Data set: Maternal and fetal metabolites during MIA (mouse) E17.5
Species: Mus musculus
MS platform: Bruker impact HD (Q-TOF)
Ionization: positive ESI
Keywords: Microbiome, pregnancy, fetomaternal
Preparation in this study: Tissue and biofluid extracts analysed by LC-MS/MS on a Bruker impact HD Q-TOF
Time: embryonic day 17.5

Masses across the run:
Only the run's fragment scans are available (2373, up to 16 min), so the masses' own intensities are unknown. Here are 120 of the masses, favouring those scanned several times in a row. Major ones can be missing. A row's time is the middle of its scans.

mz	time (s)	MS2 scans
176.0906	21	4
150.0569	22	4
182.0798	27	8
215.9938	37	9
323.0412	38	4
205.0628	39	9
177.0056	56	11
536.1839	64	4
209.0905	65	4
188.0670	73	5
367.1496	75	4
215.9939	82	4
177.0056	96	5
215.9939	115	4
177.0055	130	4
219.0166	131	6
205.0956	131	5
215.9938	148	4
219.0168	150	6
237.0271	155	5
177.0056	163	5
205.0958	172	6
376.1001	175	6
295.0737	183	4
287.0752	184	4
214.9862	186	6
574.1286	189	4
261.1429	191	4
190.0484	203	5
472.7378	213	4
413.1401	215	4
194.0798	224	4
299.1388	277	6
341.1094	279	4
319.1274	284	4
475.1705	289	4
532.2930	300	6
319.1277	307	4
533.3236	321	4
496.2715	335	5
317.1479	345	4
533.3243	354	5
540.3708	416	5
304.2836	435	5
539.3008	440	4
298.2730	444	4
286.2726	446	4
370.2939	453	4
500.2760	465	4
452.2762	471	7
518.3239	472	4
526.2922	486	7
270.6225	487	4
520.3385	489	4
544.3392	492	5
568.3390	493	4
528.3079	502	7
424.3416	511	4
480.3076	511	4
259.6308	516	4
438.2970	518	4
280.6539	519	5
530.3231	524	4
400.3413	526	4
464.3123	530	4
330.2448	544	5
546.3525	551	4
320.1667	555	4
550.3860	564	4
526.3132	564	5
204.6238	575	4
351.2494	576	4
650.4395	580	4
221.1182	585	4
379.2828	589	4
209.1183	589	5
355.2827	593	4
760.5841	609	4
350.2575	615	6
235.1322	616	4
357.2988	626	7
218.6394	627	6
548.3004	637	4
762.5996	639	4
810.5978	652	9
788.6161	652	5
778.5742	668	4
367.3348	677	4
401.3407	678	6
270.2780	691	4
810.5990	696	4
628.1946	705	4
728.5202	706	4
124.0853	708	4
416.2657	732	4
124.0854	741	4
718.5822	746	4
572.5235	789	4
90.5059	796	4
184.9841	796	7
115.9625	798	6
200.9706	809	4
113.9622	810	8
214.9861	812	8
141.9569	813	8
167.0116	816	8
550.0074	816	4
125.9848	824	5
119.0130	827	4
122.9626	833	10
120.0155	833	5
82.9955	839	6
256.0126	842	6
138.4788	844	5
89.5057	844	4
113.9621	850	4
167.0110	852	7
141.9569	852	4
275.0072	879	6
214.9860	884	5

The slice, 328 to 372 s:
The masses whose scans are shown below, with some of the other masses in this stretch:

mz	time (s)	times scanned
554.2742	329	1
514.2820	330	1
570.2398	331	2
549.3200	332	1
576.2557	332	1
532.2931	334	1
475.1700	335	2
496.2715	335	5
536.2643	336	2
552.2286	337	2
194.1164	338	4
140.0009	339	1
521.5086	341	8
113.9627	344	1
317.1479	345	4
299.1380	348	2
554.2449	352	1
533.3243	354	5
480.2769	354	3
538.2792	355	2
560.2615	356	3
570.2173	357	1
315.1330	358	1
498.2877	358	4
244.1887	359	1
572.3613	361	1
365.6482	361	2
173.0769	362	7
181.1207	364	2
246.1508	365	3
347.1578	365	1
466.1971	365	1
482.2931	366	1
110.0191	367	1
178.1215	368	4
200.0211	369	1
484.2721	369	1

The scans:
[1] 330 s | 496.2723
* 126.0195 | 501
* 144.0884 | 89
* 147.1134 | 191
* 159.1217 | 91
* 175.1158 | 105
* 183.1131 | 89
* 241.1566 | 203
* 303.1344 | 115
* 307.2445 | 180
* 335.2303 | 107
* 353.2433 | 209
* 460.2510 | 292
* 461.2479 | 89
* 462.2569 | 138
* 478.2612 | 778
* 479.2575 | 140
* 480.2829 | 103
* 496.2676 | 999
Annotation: Ion formula probably C26H42NO6S+. Likely class: Steroids and steroid derivatives.
Assigned peaks:
  241.1566 C17H21O+
  353.2433 C24H33O2+
  460.2510 C26H38NO4S+ (loss of 2 H2O)
  478.2612 C26H40NO5S+ (loss of H2O)
  496.2676 C26H42NO6S+ (precursor)

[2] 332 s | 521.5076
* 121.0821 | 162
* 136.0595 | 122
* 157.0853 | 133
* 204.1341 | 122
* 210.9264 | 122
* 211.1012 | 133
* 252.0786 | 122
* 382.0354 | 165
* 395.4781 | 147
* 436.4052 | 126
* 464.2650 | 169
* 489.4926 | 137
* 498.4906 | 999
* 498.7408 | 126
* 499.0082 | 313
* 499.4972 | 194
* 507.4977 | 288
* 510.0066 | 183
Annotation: By mass alone: 157.0853 C8H13O3+.

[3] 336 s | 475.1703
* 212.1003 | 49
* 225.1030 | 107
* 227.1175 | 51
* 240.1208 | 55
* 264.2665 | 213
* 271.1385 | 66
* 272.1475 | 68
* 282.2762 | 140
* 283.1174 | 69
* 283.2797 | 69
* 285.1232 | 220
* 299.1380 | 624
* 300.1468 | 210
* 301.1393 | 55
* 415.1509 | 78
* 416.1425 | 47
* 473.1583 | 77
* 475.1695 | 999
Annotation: Losses from the precursor: C6H8O6 to 299.1380.

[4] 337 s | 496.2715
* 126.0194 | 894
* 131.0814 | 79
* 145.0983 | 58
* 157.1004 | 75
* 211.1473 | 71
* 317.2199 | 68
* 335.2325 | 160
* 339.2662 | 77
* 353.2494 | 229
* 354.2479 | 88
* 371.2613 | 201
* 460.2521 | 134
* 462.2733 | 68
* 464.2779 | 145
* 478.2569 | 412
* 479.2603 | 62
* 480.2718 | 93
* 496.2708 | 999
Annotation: C26H42NO6S+; most likely C26H41NO6S as [M+H]+. No structure assigned.

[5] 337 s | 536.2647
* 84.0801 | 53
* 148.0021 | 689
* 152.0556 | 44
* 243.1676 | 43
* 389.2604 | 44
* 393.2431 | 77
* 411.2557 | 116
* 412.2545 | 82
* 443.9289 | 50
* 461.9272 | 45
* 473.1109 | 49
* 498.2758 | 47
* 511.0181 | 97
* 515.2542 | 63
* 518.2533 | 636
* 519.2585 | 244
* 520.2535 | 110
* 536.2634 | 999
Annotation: Composition C26H43NNaO7S+; not identified further. A better scan would help confirm this.
Assigned peaks:
  84.0801 C5H10N+
  389.2604 C22H38NaO4+ (loss of C4H5NO3S)
  412.2545 C24H37NaO4+•
  518.2533 C26H41NNaO6S+ (loss of H2O)
  536.2634 C26H43NNaO7S+ (precursor)

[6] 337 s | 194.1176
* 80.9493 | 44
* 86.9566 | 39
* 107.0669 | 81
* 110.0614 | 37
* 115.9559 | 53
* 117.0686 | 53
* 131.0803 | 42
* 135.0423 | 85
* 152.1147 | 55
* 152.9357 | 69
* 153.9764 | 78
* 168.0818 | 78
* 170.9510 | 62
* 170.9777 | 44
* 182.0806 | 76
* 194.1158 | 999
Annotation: Ion formula probably C11H16NO2+. A better scan would help confirm this.

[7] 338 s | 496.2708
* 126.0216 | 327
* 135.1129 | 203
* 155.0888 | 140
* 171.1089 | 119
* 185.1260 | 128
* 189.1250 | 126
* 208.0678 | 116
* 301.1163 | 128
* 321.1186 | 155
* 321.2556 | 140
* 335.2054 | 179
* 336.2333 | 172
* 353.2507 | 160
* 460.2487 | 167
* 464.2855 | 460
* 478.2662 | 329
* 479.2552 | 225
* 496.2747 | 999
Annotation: Losses from the precursor: 2 H2O to 460.2487.

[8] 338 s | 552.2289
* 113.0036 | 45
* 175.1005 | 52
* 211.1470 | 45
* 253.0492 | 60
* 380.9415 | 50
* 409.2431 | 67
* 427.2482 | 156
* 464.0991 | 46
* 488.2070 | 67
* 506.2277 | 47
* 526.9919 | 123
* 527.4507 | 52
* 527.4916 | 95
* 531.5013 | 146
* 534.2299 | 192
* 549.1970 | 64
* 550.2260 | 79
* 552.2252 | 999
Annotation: No confident match or formula.

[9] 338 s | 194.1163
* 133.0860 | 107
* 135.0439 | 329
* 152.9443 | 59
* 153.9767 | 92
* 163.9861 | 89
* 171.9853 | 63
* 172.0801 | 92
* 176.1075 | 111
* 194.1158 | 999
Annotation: Ion formula probably C11H16NO2+.

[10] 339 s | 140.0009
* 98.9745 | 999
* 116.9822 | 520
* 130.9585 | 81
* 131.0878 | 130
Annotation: Likely inorganic or metal-containing ion.

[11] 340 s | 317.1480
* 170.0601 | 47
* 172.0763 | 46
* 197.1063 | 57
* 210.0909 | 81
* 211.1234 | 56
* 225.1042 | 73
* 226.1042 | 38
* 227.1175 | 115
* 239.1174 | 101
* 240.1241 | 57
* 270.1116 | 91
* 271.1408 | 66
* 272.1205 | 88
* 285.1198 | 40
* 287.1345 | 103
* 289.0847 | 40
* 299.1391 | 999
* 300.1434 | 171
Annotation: C17H21N2O4+; most likely C17H20N2O4 as [M+H]+. No structure assigned.

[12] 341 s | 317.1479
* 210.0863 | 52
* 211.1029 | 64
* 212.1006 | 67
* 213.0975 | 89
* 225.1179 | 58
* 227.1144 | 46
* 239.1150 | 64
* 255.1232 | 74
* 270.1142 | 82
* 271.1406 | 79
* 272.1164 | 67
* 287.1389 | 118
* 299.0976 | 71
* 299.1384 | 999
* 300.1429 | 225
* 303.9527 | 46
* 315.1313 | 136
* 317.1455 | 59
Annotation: Ion formula probably C17H21N2O4+.
Assigned peaks:
  227.1144 C14H15N2O+ (loss of C3H6O3)
  239.1150 C15H15N2O+ (loss of C2H6O3)
  271.1406 C16H19N2O2+ (loss of CH2O2)
  299.1384 C17H19N2O3+ (loss of H2O)
  317.1455 C17H21N2O4+ (precursor)

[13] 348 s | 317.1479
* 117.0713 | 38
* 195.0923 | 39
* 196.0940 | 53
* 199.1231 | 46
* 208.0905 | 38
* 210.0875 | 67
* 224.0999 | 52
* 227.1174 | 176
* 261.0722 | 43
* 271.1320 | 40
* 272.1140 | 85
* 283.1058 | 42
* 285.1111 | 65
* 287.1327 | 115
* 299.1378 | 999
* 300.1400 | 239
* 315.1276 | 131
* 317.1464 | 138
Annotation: Ion formula probably C17H21N2O4+.
Assigned peaks:
  196.0940 C10H14NO3+ (loss of C7H7NO)
  227.1174 C14H15N2O+ (loss of C3H6O3)
  283.1058 C16H15N2O3+
  299.1378 C17H19N2O3+ (loss of H2O)
  317.1464 C17H21N2O4+ (precursor)

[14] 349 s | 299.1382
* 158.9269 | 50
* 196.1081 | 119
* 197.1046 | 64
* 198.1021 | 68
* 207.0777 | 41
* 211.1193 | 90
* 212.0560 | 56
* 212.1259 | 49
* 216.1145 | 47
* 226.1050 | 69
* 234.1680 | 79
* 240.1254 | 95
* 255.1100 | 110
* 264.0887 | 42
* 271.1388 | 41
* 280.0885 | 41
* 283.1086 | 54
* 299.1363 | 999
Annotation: Ion formula probably C17H19N2O3+.

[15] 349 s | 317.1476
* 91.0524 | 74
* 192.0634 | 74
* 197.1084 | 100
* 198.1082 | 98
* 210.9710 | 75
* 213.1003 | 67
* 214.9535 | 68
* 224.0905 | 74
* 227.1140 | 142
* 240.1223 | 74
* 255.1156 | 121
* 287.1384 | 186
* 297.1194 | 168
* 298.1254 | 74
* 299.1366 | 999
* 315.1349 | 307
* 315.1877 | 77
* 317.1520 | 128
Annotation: Ion formula probably C17H21N2O4+.
Assigned peaks:
  91.0524 C7H7+
  192.0634 C10H10NO3+ (loss of C7H11NO)
  213.1003 C13H13N2O+ (loss of C4H8O3)
  224.0905 C11H14NO4+ (loss of C6H7N)
  227.1140 C11H17NO4+•
  240.1223 C12H18NO4+ (loss of C5H3N)
  287.1384 C16H19N2O3+ (loss of CH2O)
  299.1366 C17H19N2O3+ (loss of H2O)

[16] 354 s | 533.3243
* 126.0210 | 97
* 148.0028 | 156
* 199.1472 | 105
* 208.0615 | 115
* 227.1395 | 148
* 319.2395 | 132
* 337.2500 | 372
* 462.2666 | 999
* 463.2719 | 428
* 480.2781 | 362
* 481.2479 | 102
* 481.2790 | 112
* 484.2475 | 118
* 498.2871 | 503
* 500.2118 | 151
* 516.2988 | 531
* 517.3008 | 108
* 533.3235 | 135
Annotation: [M+NH4]+ of C26H45NO7S; probably Taurocholic acid, CC(CCC(=O)NCCS(=O)(=O)O)C1CCC2C3C(O)CC4CC(O)CCC4(C)C3CC(O)C12C or a near isomer. Likely class: Steroids and steroid derivatives.
Assigned peaks:
  126.0210 C2H8NO3S+
  199.1472 C15H19+
  208.0615 C7H14NO4S+
  227.1395 C16H19O+
  462.2666 C26H40NO4S+
  498.2871 C26H44NO6S+ (loss of H2O + NH3)
  533.3235 C26H49N2O7S+ (precursor)
Possible structures for C26H45NO7S [M+NH4]+ (probability):
  0.31 Taurocholic acid, CC(CCC(=O)NCCS(=O)(=O)O)C1CCC2C3C(O)CC4CC(O)CCC4(C)C3CC(O)C12C
  0.09 CC(CCC(=O)NCCS(=O)(=O)O)C1CCC2C3(O)CCC4CC(O)CCC4(C)C3CC(O)C12C
  0.05 CC(CCC(=O)NCCS(=O)(=O)O)C1CCC2C3C(O)CC4CC(O)CCC4(C)C3(O)CCC12C
  0.05 CC1CC(O)CC2CC(O)C3C(CC(O)C4(C)C(C(C)CCC(=O)NCCS(=O)(=O)O)CCC34)C12
  0.04 CC(CCC(=O)NCCS(=O)(=O)O)C1C(O)CC2C3C(O)CC4CC(O)CCC4(C)C3CCC21C
  0.46 something else

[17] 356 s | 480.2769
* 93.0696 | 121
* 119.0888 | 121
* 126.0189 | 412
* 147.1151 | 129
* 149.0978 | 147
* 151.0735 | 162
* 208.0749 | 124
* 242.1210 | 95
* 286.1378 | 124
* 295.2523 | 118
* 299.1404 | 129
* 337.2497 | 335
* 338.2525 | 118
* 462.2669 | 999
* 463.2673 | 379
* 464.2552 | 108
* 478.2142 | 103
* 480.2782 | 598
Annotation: Comes out with scan 16, and the two masses fit one molecule, C26H45NO7S, as [M+NH4]+ there and [M+H-2H2O]+ here. Going by this scan only: By mass alone: 147.1151 C11H15+, 93.0696 C7H9+.

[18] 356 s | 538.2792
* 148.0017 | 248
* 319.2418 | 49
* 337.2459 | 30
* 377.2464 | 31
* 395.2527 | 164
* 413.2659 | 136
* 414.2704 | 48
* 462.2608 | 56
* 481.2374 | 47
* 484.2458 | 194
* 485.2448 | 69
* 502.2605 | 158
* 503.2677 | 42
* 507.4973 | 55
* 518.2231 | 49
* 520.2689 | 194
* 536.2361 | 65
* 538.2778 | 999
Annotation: Comes out with scan 16, and together they fit one molecule, C26H45NO7S, as [M+NH4]+ there and [M+Na]+ here. Formula C26H45NO7S, ion [M+Na]+. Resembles Taurocholic acid (CC(CCC(O)=NCCS(=O)(=O)O)C1CCC2C3C(O)CC4CC(O)CCC4(C)C3CC(O)C12C) but not peak for peak; possibly an isomer. (Lipids and lipid-like molecules / Steroids and steroid derivatives).
Assigned peaks:
  337.2459 C22H34NaO+
  520.2689 C26H43NNaO6S+ (loss of H2O)
  538.2778 C26H45NNaO7S+ (precursor)

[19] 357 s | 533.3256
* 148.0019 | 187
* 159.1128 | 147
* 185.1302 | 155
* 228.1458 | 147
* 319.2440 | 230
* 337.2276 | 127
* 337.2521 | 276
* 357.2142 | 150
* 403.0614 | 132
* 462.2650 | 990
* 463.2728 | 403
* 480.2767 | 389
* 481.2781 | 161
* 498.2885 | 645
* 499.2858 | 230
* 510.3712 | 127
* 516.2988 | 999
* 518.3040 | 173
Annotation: Ion formula probably C26H49N2O7S+. Likely class: Steroids and steroid derivatives.
Assigned peaks:
  185.1302 C14H17+
  337.2276 C19H33N2OS+ (loss of C7H16O6)
  357.2142 C18H31NO6+•
  462.2650 C26H40NO4S+
  463.2728 C26H41NO4S+•
  480.2767 C26H42NO5S+ (loss of 2 H2O + NH3)

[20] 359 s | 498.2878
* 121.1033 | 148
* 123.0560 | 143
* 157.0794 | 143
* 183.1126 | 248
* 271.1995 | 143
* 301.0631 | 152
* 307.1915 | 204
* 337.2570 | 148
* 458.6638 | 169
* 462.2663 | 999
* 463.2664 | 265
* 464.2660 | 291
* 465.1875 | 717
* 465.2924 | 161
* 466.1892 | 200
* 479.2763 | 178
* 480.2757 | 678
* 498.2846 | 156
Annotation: Comes out with scan 16, and together they fit one molecule, C26H45NO7S, as [M+NH4]+ there and [M+H-H2O]+ here. So this ion is probably C26H44NO6S+.

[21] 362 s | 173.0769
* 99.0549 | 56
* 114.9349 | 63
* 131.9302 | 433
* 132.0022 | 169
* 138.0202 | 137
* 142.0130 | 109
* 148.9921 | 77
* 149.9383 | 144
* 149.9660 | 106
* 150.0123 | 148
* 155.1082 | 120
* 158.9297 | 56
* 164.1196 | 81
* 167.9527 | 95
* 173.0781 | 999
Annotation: Not annotated.

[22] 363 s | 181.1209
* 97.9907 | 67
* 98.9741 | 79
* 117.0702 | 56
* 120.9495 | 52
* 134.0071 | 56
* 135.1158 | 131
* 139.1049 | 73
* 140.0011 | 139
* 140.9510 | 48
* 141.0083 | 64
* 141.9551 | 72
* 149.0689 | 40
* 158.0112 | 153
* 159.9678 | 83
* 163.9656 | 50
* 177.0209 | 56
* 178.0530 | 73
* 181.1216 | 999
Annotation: Losses from the precursor: CH2O2 to 135.1158. By mass alone: 135.1158 C10H15+.

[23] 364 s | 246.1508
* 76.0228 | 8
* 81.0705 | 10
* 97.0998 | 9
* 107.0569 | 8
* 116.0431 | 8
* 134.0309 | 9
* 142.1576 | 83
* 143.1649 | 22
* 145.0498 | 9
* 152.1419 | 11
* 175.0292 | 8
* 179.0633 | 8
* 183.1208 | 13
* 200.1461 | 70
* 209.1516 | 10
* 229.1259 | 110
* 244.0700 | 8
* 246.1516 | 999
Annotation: C12H24NO2S+; most likely C12H23NO2S as [M+H]+. No structure assigned.
Assigned peaks:
  97.0998 C7H13+ (loss of C5H11NO2S)
  142.1576 C9H20N+ (loss of C3H4O2S)
  152.1419 C10H18N+ (loss of C2H6O2S)
  200.1461 C11H22NS+ (loss of CH2O2)
  246.1516 C12H24NO2S+ (precursor)

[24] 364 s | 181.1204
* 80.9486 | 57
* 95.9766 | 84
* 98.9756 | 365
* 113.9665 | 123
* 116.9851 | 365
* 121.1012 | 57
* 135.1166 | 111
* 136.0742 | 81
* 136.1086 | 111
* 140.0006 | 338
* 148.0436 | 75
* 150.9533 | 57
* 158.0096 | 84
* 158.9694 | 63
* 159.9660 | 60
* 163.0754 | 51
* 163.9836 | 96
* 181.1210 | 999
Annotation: By mass alone: 135.1166 C10H15+, 121.1012 C9H13+.

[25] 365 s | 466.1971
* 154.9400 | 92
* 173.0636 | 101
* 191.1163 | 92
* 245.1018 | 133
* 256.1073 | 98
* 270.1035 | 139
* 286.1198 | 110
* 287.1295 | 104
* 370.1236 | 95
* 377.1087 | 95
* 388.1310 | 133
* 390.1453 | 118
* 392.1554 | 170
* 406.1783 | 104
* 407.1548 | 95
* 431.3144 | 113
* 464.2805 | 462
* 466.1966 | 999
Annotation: Ion formula probably C25H28N3O6+. A better scan would help confirm this.

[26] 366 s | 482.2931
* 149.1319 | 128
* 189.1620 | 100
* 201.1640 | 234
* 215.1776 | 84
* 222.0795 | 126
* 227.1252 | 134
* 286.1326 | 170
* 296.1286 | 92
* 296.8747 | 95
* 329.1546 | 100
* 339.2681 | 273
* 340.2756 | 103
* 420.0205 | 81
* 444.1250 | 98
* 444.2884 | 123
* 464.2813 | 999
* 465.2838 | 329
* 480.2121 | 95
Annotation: Losses from the precursor: H2O to 464.2813. By mass alone: 149.1319 C11H17+.

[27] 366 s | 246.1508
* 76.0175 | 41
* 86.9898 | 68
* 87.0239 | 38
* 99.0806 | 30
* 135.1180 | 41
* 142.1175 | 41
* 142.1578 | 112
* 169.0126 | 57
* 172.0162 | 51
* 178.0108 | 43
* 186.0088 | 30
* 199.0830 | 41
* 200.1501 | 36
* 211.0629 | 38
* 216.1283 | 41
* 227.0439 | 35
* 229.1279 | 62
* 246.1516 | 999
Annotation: Ion formula probably C12H24NO2S+. A better scan would help confirm this.

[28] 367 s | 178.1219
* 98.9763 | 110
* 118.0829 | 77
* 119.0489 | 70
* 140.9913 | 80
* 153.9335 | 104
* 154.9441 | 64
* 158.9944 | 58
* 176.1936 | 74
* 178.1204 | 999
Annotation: Ion formula probably C11H16NO+. A better scan would help confirm this.

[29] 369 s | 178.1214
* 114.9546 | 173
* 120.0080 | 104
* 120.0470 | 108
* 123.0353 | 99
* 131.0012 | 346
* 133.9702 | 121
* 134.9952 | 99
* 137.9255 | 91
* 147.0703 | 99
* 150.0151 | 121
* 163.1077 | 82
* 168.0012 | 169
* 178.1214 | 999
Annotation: Ion formula probably C11H16NO+. A better scan would help confirm this. Some main peaks are unassigned, so the spectrum may be mixed.

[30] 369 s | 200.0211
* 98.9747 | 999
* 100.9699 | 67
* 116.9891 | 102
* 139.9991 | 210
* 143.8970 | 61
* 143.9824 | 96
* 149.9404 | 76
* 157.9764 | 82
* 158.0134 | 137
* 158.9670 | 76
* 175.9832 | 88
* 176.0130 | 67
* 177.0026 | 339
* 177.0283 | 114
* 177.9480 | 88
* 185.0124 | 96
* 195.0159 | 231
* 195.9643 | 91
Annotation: Likely calcium adduct ion: CaC6H10NO4+.

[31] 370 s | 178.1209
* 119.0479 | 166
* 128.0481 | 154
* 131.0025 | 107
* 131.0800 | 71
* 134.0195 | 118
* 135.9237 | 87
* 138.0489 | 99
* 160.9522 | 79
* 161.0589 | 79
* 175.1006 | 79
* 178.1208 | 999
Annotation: Ion formula probably C11H16NO+. A better scan would help confirm this.

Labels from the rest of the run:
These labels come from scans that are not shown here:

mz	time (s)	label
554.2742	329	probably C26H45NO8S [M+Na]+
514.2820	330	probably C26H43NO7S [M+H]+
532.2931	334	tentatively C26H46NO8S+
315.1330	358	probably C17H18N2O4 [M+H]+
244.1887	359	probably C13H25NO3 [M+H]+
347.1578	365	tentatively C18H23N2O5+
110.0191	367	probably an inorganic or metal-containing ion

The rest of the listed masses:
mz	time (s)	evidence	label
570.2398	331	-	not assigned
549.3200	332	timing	probably [M+NH4]+ of the molecule that gives 554.2742 (C26H45NO8S)
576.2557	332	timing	probably [M+2Na-H]+ of the molecule that gives 554.2742 (C26H45NO8S)
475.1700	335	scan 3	not assigned
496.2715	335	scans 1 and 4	probably C26H41NO6S [M+H]+
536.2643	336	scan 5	probably C26H43NNaO7S+
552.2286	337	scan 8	not assigned
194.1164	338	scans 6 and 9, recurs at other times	tentatively C11H16NO2+ (perhaps background, or a peak's tail)
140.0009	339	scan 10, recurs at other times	probably an inorganic or metal-containing ion (perhaps background, or a peak's tail)
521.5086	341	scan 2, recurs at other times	not assigned (perhaps background, or a peak's tail)
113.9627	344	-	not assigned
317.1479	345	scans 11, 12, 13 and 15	probably C17H20N2O4 [M+H]+
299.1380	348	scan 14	tentatively C17H19N2O3+
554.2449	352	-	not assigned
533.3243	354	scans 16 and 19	likely Taurocholic acid or an isomer, C26H45NO7S [M+NH4]+
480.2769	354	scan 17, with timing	probably [M+H-2H2O]+ of the molecule that gives 533.3243 (likely Taurocholic acid or an isomer)
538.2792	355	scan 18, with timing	probably [M+Na]+ of the molecule that gives 533.3243 (likely Taurocholic acid or an isomer)
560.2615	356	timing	probably [M+2Na-H]+ of the molecule that gives 533.3243 (likely Taurocholic acid or an isomer)
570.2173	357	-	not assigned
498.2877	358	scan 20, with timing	probably [M+H-H2O]+ of the molecule that gives 533.3243 (likely Taurocholic acid or an isomer)
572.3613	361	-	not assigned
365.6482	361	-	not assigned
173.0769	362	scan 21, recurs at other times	not assigned (perhaps background, or a peak's tail)
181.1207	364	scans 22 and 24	not assigned
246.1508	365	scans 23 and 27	probably C12H23NO2S [M+H]+
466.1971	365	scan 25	tentatively C25H28N3O6+
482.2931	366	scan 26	not assigned
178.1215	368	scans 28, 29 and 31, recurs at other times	tentatively C11H16NO+ (perhaps background, or a peak's tail)
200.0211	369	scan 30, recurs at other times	probably a calcium adduct ion (perhaps background, or a peak's tail)
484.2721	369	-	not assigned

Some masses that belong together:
- At 329 s, 3 masses probably come from one molecule, C26H45NO8S: 554.2742 [M+Na]+, 549.3200 [M+NH4]+ and 576.2557 [M+2Na-H]+.
- At 354 s, 5 masses probably come from one molecule, likely Taurocholic acid or an isomer (C26H45NO7S): 533.3243 [M+NH4]+, 538.2792 [M+Na]+, 498.2877 [M+H-H2O]+, 480.2769 [M+H-2H2O]+ and 560.2615 [M+2Na-H]+.